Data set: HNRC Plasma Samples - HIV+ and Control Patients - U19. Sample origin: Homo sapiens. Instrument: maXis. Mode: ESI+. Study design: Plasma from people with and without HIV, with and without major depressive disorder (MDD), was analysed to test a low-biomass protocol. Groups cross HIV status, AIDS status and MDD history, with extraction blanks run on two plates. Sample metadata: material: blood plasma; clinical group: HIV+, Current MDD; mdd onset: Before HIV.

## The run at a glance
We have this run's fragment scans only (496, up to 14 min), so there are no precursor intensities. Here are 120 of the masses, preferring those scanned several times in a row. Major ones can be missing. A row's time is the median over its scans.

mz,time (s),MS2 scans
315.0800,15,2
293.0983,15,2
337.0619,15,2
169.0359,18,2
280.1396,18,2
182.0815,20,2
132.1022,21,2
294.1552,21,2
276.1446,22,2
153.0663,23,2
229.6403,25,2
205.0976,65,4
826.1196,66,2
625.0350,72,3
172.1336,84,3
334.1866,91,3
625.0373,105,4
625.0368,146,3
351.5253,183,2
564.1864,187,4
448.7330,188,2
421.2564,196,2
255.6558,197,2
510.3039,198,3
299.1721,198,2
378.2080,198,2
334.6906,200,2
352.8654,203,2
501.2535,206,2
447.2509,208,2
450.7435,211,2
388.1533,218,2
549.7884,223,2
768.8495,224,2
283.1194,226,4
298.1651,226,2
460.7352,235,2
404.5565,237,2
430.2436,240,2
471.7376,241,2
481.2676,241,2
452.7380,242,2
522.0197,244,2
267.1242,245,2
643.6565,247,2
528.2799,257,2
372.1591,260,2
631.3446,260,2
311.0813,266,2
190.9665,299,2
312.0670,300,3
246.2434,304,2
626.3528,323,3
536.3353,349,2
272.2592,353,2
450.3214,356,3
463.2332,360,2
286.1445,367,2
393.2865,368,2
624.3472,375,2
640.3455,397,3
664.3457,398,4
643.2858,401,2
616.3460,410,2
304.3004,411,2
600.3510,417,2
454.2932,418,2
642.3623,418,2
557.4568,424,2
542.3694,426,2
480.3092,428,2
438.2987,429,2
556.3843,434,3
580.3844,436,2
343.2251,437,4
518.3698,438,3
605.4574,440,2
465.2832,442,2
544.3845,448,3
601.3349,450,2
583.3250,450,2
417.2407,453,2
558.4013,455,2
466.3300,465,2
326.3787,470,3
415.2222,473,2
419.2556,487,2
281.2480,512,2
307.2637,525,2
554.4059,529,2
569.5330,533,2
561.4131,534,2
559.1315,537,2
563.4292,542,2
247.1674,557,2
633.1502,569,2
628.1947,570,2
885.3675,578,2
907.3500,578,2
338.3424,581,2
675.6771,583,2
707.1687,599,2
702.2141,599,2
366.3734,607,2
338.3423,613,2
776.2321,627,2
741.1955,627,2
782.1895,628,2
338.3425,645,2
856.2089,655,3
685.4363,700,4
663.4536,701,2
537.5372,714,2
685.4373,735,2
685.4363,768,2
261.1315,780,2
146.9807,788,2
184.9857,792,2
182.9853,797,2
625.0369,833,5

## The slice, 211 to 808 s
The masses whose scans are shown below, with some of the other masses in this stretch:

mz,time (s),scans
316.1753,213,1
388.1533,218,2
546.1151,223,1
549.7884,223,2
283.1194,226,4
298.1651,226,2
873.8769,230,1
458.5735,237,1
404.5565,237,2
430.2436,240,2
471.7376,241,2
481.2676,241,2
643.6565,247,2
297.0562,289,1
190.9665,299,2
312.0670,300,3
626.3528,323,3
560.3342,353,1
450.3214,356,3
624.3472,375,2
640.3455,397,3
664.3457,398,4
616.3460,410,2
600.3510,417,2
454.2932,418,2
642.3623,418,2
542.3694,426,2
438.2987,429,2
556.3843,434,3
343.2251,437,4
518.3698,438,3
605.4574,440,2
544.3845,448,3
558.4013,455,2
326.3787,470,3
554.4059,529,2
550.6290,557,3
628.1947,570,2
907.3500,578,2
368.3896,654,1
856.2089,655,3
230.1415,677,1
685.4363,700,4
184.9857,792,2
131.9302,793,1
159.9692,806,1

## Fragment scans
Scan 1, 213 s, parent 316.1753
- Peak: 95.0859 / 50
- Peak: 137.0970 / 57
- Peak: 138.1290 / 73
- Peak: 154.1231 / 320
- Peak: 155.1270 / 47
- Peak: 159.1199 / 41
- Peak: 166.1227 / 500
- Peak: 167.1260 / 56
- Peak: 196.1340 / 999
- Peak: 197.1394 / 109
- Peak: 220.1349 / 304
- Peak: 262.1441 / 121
Mass differences fit 3 H2O to 262.1441, C6H10O5 to 154.1231. Fragments: 196.1340 C11H18NO2+, 166.1227 C10H16NO+, 154.1231 C9H16NO+. C15H26NO6+; most likely C15H25NO6 as [M+H]+. No structure assigned. (p = 0.85)

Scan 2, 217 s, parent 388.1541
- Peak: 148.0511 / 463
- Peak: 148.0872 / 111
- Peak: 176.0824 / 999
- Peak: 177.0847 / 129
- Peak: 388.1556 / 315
Assigned ions: 176.0824 C9H10N3O+, 148.0872 C8H10N3+, 148.0511 C7H6N3O+. [M+H]+ of C19H22ClN5O2; best candidate, uncertain: 4'-hydroxytrazodone, O=c1n(CCCN2CCN(c3ccc(O)c(Cl)c3)CC2)nc2ccccn12. (p = 0.63).
Chance of each structure for C19H22ClN5O2 [M+H]+: 0.63 4'-hydroxytrazodone, O=c1n(CCCN2CCN(c3ccc(O)c(Cl)c3)CC2)nc2ccccn12; 0.04 O=c1n(CCC[N+]2([O-])CCN(c3cccc(Cl)c3)CC2)nc2ccccn12; 0.33 none of these

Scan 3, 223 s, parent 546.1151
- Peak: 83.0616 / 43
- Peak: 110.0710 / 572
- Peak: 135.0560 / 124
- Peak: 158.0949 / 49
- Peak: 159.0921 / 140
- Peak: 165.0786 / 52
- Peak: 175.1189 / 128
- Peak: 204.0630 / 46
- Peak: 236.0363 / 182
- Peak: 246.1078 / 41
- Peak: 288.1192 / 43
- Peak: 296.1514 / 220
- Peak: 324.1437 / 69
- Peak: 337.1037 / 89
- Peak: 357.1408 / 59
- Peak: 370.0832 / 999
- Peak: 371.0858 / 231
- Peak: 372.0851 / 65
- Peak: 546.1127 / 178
Mass differences fit C6H8O6 to 370.0832. Low-mass fragments fit 159.0921 C10H11N2+, 110.0710 C5H8N3+. Commonly read as 110.0710 (histidine immonium), though other structures fit.

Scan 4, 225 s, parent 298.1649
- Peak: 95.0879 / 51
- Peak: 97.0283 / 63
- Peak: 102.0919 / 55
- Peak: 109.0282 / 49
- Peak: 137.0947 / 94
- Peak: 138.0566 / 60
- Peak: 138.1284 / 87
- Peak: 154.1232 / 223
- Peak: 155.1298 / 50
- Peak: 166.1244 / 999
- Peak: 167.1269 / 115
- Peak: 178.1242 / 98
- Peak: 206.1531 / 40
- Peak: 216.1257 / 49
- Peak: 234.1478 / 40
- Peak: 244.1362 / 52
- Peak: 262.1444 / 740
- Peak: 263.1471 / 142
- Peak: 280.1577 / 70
Mass differences fit 2 H2O to 262.1444. Ion formula C15H24NO5+; adduct and structure open. This scan alone may not settle the call. Much of the strong signal is not assigned to this ion.

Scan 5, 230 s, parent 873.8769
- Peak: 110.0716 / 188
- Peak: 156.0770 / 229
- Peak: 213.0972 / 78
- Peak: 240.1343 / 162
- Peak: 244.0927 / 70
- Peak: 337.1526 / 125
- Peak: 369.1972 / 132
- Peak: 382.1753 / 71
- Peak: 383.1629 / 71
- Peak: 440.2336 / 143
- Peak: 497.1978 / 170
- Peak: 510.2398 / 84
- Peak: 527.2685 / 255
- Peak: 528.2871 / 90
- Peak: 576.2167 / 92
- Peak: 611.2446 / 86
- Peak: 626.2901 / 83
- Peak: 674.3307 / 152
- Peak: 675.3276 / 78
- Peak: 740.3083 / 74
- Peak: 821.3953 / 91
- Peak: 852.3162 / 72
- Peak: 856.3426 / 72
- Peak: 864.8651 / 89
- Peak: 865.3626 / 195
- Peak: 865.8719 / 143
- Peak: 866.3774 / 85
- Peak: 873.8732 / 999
Low-mass fragments fit 156.0770 C6H10N3O2+, 110.0716 C5H8N3+. Commonly read as 110.0716 (histidine immonium), though other structures fit.

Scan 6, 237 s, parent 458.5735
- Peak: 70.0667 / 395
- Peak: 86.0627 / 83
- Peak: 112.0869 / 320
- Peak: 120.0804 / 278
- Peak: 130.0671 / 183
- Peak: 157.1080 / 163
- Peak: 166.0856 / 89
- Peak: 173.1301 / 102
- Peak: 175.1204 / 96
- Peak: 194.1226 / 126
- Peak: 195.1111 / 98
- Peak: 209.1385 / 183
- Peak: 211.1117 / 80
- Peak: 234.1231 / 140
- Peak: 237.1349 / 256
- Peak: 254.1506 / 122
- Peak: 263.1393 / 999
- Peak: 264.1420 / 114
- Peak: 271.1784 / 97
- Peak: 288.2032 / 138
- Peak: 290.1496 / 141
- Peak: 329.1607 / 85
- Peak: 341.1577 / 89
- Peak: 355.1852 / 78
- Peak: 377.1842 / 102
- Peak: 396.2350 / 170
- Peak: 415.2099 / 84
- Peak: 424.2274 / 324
Low-mass fragments fit 120.0804 C8H10N+, 112.0869 C5H10N3+. Commonly read as 120.0804 (phenylalanine immonium), though other structures fit.

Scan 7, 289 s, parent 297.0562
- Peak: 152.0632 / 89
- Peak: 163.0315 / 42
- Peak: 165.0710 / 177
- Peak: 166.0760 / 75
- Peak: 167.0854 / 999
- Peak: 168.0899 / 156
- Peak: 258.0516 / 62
Peaks explained: 167.0854 C13H11+, 165.0710 C13H9+. [M+Na]+ of C15H14O3S; best candidate, uncertain: Modafinil acid, O=C(O)CS(=O)C(c1ccccc1)c1ccccc1. (p = 0.67).
Chance of each structure for C15H14O3S [M+Na]+: 0.67 Modafinil acid, O=C(O)CS(=O)C(c1ccccc1)c1ccccc1; 0.33 none of these

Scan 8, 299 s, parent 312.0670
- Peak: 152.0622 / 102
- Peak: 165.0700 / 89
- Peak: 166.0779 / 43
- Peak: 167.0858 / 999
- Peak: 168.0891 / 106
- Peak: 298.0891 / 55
Peaks explained: 167.0858 C13H11+, 165.0700 C13H9+. [M+Na]+ of C15H15NO3S; best candidate, uncertain: Adrafinil, O=C(CS(=O)C(c1ccccc1)c1ccccc1)NO. (p = 0.61).
Chance of each structure for C15H15NO3S [M+Na]+: 0.61 Adrafinil, O=C(CS(=O)C(c1ccccc1)c1ccccc1)NO; 0.39 none of these

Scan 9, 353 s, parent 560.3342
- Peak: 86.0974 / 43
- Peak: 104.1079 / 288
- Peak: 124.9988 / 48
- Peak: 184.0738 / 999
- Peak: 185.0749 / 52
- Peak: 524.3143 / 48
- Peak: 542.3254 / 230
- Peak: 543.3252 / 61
Mass differences fit H2O to 542.3254. Assigned product ions: 542.3254 C28H49NO7P+, 184.0738 C5H15NO4P+, 104.1079 C5H14NO+. C28H51NO8P+; most likely C28H50NO8P as [M+H]+. No structure assigned. (p = 0.99) Class: Glycerophospholipids.

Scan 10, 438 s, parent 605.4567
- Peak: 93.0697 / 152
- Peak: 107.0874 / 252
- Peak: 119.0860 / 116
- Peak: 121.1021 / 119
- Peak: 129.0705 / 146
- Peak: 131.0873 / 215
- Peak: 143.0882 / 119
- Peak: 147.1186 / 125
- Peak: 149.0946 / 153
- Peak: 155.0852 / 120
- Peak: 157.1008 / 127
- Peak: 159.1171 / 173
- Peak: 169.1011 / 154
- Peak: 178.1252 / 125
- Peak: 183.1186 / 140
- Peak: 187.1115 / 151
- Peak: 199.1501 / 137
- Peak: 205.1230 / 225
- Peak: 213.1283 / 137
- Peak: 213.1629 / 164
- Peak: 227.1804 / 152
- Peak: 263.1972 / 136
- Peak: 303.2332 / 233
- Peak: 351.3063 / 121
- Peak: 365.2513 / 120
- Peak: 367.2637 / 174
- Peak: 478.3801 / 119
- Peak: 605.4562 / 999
Tentative composition C40H61O4+. (p = 0.58) Class: Prenol lipids.

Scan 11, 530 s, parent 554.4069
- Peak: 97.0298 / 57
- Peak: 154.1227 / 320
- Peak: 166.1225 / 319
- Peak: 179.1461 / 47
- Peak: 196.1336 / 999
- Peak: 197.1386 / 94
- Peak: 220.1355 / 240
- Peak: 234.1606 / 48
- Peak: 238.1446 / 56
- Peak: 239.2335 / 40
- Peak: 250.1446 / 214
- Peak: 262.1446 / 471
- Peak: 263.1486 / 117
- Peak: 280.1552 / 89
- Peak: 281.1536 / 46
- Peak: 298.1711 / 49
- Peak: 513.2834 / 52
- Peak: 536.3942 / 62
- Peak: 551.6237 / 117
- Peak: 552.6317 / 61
Ranked ion formulas (unconfirmed): C31H56NO7+, score 0.89. If right, neutral C31H55NO7, [M+H]+.

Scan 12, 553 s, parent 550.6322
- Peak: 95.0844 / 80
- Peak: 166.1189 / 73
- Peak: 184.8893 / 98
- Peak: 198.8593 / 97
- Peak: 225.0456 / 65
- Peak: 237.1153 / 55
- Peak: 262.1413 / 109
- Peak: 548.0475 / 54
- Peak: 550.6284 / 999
Reads as siloxane background ion. This scan alone may not settle the call. (p = 0.81)

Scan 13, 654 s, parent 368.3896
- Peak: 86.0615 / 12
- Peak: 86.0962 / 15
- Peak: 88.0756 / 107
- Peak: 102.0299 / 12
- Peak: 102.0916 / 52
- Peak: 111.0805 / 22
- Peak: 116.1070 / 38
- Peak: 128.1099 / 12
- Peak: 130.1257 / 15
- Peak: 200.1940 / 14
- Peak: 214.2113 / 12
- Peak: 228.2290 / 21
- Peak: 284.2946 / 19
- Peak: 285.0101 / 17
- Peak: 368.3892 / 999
Tentative composition C24H50NO+. This spectrum alone may not be enough to confirm it. (p = 0.61).
Chance of each structure for C24H49NO [M+H]+: 0.25 tetracosanamide, CCCCCCCCCCCCCCCCCCCCCCCC(N)=O; 0.75 none of these

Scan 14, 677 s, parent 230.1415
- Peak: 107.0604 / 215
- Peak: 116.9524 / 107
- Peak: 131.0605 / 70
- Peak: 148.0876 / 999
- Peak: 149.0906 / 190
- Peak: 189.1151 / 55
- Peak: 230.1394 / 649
Fragment formulas: 148.0876 C8H10N3+, 131.0605 C8H7N2+, 107.0604 C6H7N2+. C12H16N5+; most likely C12H15N5 as [M+H]+. No structure assigned. (p = 0.89).
Chance of each structure for C12H15N5 [M+H]+: 0.32 Cc1cc(Nc2cc(C)nc(C)n2)nc(C)n1; 0.68 none of these

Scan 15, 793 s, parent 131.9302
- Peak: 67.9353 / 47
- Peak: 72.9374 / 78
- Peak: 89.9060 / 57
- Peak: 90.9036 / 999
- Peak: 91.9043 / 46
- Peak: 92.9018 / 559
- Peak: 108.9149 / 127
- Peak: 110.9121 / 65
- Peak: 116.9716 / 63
Reads as inorganic or metal-containing ion. (p = 0.80)

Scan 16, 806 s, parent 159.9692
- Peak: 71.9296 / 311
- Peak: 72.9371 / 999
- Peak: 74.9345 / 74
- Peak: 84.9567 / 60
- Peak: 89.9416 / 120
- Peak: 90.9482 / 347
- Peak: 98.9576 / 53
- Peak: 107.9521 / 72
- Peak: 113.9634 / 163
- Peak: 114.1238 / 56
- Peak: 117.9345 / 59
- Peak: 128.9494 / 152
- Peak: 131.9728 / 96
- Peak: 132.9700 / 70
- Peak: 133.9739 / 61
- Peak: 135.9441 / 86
Reads as inorganic or metal-containing ion. (p = 0.80)

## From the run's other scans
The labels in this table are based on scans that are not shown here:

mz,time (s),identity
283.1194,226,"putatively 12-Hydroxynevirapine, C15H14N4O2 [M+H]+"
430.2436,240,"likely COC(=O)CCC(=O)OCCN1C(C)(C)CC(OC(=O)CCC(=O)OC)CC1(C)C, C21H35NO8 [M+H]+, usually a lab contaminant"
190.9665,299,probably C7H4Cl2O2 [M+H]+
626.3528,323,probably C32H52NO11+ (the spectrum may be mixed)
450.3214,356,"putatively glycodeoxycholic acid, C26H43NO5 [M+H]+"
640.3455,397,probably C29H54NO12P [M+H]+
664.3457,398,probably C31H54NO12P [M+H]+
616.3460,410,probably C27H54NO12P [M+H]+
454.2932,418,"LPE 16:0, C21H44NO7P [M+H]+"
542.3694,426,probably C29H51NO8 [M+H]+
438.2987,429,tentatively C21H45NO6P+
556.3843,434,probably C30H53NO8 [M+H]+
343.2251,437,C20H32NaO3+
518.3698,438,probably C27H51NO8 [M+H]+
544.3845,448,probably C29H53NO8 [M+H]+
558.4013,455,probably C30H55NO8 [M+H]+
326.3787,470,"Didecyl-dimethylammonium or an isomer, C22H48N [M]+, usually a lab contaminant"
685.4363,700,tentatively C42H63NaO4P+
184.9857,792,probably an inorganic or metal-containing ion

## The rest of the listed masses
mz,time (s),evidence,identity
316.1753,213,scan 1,probably C15H25NO6 [M+H]+
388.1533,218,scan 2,"tentatively 4'-hydroxytrazodone, C19H22ClN5O2 [M+H]+"
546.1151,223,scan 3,unassigned
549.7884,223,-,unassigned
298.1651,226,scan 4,probably C15H24NO5+ (the spectrum may be mixed)
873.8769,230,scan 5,unassigned
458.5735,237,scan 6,unassigned
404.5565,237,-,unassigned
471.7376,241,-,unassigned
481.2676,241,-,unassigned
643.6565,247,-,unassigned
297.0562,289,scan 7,"tentatively Modafinil acid, C15H14O3S [M+Na]+"
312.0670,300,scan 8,"tentatively Adrafinil, C15H15NO3S [M+Na]+"
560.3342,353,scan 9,probably C28H50NO8P [M+H]+
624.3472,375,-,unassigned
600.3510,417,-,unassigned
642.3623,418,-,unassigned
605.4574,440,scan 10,tentatively C40H61O4+
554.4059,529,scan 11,unassigned
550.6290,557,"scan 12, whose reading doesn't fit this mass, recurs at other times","unassigned (perhaps background, or a peak's tail)"
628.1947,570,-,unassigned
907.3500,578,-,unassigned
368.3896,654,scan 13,tentatively C24H50NO+
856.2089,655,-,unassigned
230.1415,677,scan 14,probably C12H15N5 [M+H]+
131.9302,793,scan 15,probably an inorganic or metal-containing ion
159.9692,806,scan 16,probably an inorganic or metal-containing ion